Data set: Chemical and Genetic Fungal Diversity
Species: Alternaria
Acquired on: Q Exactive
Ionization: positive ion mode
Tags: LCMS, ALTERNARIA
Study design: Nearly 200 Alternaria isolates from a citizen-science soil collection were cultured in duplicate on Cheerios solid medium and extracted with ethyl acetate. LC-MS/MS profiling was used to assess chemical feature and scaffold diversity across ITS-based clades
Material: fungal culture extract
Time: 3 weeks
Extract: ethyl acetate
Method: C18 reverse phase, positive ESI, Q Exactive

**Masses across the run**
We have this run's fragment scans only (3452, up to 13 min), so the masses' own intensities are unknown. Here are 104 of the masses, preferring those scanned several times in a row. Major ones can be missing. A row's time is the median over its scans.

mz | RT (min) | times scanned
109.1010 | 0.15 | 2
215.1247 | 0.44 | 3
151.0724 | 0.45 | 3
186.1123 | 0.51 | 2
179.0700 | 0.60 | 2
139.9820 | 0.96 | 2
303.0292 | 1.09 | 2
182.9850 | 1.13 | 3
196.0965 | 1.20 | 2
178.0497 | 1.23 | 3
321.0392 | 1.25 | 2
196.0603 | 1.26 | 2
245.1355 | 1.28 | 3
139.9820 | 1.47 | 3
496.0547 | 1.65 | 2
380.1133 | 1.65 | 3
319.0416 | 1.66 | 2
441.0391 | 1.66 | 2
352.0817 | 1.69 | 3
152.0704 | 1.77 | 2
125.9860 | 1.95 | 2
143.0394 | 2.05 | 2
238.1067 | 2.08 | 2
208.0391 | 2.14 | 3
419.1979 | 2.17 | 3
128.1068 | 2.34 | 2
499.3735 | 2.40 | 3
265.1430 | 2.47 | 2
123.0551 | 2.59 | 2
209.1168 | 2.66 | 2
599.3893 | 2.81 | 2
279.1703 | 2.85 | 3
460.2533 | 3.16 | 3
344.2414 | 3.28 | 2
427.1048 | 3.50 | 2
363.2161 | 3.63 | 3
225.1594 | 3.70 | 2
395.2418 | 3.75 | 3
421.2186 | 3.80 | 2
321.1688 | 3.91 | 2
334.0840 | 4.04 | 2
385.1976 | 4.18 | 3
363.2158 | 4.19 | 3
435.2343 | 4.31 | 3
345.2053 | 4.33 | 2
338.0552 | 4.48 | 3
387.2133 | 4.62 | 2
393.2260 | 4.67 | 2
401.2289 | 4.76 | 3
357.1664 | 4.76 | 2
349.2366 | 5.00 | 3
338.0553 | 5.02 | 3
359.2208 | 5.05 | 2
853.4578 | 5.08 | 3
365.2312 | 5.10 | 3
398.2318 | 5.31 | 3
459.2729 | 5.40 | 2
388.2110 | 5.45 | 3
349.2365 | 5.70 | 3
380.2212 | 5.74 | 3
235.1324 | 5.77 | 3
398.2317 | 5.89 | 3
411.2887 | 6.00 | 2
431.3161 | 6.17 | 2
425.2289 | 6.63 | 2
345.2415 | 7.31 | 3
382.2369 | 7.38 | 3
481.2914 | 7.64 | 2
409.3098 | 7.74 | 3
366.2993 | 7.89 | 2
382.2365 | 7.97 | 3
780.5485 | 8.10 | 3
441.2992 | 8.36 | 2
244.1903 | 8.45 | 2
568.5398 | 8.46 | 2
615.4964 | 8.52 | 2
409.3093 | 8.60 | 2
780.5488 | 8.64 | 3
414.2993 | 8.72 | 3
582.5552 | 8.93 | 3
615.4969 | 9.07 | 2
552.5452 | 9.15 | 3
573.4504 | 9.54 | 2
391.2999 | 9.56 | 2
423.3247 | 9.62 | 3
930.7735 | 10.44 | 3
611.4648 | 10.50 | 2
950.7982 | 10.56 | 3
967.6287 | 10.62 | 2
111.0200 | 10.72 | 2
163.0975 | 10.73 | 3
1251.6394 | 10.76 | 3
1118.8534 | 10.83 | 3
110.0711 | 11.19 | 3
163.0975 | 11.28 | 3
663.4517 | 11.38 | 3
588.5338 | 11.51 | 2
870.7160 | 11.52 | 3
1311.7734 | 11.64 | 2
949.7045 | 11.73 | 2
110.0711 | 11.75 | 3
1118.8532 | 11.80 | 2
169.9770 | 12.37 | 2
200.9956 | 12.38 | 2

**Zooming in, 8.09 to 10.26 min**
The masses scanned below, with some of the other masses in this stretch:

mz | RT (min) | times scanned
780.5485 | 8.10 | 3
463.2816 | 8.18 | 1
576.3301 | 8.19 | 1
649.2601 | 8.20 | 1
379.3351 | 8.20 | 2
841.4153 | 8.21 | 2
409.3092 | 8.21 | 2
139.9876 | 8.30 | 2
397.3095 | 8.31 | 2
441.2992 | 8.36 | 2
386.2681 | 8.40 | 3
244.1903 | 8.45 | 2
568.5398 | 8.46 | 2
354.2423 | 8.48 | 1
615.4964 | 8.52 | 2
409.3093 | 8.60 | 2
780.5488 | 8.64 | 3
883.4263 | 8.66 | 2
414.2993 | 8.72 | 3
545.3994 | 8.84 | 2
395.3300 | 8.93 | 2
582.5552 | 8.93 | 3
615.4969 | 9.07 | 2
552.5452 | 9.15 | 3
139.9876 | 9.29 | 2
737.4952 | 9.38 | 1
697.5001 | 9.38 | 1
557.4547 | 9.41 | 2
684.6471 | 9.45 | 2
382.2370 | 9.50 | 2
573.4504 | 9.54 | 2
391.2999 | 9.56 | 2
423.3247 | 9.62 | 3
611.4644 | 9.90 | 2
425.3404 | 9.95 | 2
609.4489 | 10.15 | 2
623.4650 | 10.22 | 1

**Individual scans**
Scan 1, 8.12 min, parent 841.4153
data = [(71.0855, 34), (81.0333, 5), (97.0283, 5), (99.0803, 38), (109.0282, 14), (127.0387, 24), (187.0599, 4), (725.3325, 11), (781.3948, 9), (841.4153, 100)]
Ion formula probably C40H66NaO17+.
Annotated peaks:
- 71.0855: C5H11+
- 81.0333: C5H5O+
- 97.0283: C5H5O2+
- 99.0803: C6H11O+
- 109.0282: C6H5O2+
- 127.0387: C6H7O3+
- 187.0599: C8H11O5+
- 725.3325: C34H54NaO15+
- 781.3948: C38H62NaO15+
- 841.4153: C40H66NaO17+ precursor

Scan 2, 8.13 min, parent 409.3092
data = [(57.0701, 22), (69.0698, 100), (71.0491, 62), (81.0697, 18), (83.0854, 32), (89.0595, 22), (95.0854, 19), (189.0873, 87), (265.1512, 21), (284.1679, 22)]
Ion formula probably C28H41O2+. May be an in-source fragment.
Annotated peaks:
- 57.0701: C4H9+
- 69.0698: C5H9+
- 71.0491: C4H7O+
- 81.0697: C6H9+
- 83.0854: C6H11+
- 95.0854: C7H11+

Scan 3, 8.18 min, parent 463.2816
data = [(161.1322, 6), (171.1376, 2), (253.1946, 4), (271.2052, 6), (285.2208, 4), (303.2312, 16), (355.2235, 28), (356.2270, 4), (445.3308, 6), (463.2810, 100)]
Likely formula C28H40O4 ([M+Na]+, ion C28H40NaO4+).
Structure candidates for C28H40O4 [M+Na]+, most likely first:
- Jiangxienone, CC(C)C(C)C=CC(C)C1CCC2C(=CC(=O)OC3(C)CCC=CC3=O)C(=O)CCC21C 43%
- none of these 57%
Annotated peaks:
- 161.1322: C12H17+
- 171.1376: C10H19O2+
- 253.1946: C19H25+
- 271.2052: C19H27O+
- 285.2208: C20H29O+
- 303.2312: C20H31O2+
- 355.2235: C21H32NaO3+
- 463.2810: C28H40NaO4+ precursor

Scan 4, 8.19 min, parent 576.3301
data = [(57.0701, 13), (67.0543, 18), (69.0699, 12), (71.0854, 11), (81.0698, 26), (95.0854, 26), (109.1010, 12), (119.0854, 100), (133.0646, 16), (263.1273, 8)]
Small ions: 119.0854 C9H11+, 109.1010 C8H13+, 95.0854 C7H11+, 81.0698 C6H9+, 71.0854 C5H11+, 69.0699 C5H9+, 67.0543 C5H7+, 57.0701 C4H9+. Formula candidates: C35H46NO6+ 0.48. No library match.

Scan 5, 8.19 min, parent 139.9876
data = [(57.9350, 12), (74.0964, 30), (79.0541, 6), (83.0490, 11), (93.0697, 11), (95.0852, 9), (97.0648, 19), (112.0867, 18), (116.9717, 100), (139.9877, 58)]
Reads as inorganic or metal-containing ion.

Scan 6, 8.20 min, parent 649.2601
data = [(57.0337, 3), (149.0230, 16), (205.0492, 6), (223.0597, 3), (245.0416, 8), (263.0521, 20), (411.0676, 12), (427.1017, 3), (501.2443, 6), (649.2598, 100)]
Likely formula C34H42O11 ([M+Na]+, ion C34H42NaO11+).
Annotated peaks:
- 57.0337: C3H5O+
- 149.0230: C8H5O3+
- 205.0492: C11H9O4+
- 223.0597: C11H11O5+
- 245.0416: C11H10NaO5+
- 263.0521: C11H12NaO6+
- 411.0676: C19H16NaO9+
- 427.1017: C22H19O9+
- 501.2443: C26H38NaO8+
- 649.2598: C34H42NaO11+ precursor

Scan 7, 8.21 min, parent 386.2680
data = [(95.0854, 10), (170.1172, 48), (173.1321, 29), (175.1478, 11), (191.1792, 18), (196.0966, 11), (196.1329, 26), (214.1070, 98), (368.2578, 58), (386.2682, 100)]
Likely formula C24H35NO3 ([M+H]+, ion C24H36NO3+).
Annotated peaks:
- 95.0854: C7H11+
- 170.1172: C9H16NO2+
- 173.1321: C13H17+
- 175.1478: C13H19+
- 191.1792: C14H23+
- 196.0966: C10H14NO3+
- 196.1329: C11H18NO2+
- 368.2578: C24H34NO2+
- 386.2682: C24H36NO3+ precursor

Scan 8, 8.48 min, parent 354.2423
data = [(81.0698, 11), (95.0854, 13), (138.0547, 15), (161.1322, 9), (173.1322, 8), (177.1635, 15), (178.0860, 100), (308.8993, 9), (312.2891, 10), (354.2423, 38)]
Composition C23H32NO2+; not identified further.
Annotated peaks:
- 81.0698: C6H9+
- 95.0854: C7H11+
- 138.0547: C7H8NO2+
- 161.1322: C12H17+
- 173.1322: C13H17+
- 177.1635: C13H21+
- 178.0860: C10H12NO2+
- 354.2423: C23H32NO2+ precursor

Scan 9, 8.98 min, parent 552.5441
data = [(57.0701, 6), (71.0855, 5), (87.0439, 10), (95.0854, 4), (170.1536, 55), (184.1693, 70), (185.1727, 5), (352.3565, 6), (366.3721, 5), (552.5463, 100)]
Ion formula probably C34H70N3O2+.
Annotated peaks:
- 57.0701: C4H9+
- 71.0855: C5H11+
- 87.0439: C4H7O2+
- 95.0854: C7H11+
- 170.1536: C10H20NO+
- 184.1693: C11H22NO+
- 352.3565: C23H46NO+
- 366.3721: C24H48NO+
- 552.5463: C34H70N3O2+ precursor

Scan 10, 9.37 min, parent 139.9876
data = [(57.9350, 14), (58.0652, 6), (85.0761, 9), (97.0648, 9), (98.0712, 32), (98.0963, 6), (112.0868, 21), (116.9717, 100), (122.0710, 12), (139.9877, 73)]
Formula: undetermined. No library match.

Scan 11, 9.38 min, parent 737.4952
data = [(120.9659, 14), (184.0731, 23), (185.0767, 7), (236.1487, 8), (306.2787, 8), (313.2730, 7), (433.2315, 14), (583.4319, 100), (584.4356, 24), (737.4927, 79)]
Formula: undetermined. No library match.

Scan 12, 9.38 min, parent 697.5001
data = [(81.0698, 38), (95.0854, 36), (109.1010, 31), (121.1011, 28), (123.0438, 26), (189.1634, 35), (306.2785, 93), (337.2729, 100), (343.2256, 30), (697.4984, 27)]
Small ions: 123.0438 C7H7O2+, 109.1010 C8H13+, 95.0854 C7H11+, 81.0698 C6H9+. Formula candidates: C38H69N2O9+ 0.10. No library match.

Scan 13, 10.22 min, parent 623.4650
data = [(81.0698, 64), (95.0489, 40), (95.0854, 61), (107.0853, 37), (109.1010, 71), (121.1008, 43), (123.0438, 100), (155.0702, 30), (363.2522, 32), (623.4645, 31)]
Formula C40H62O5 ([M+H]+), rings plus double bonds: 10. No structure assigned.
Annotated peaks:
- 81.0698: C6H9+
- 95.0489: C6H7O+
- 95.0854: C7H11+
- 107.0853: C8H11+
- 109.1010: C8H13+
- 123.0438: C7H7O2+
- 155.0702: C8H11O3+
- 363.2522: C22H35O4+
- 623.4645: C40H63O5+ precursor

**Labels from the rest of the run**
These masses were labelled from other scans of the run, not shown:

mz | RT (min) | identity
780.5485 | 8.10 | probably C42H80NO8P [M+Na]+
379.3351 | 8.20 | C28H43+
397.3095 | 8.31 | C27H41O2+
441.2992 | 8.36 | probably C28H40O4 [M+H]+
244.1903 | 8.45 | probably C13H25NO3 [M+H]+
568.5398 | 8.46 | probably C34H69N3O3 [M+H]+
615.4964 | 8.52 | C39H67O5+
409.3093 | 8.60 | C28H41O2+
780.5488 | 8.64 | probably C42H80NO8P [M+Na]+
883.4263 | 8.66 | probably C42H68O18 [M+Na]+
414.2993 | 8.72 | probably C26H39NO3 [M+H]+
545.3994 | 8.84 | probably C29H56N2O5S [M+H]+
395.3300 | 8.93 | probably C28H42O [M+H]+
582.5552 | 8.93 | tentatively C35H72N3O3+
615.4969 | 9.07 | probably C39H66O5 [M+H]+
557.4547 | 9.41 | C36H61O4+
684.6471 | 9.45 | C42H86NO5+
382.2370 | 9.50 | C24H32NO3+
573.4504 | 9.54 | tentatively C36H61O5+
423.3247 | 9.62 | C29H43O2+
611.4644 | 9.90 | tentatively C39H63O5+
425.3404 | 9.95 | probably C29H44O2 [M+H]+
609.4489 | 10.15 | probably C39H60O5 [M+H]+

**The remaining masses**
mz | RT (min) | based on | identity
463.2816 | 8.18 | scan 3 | probably C28H40O4 [M+Na]+
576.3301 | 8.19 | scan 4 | unknown
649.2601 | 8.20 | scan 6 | probably C34H42O11 [M+Na]+
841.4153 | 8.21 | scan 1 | tentatively C40H66NaO17+
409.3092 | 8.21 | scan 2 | tentatively C28H41O2+
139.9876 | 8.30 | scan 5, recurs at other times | probably an inorganic or metal-containing ion (perhaps background, or a peak's tail)
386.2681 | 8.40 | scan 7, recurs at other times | probably C24H35NO3 [M+H]+ (perhaps background, or a peak's tail)
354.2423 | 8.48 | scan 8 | C23H32NO2+
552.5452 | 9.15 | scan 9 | tentatively C34H70N3O2+
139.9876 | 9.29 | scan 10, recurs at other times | unknown (perhaps background, or a peak's tail)
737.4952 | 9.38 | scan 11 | unknown
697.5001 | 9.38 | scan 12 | unknown
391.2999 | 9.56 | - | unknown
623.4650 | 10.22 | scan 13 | probably C40H62O5 [M+H]+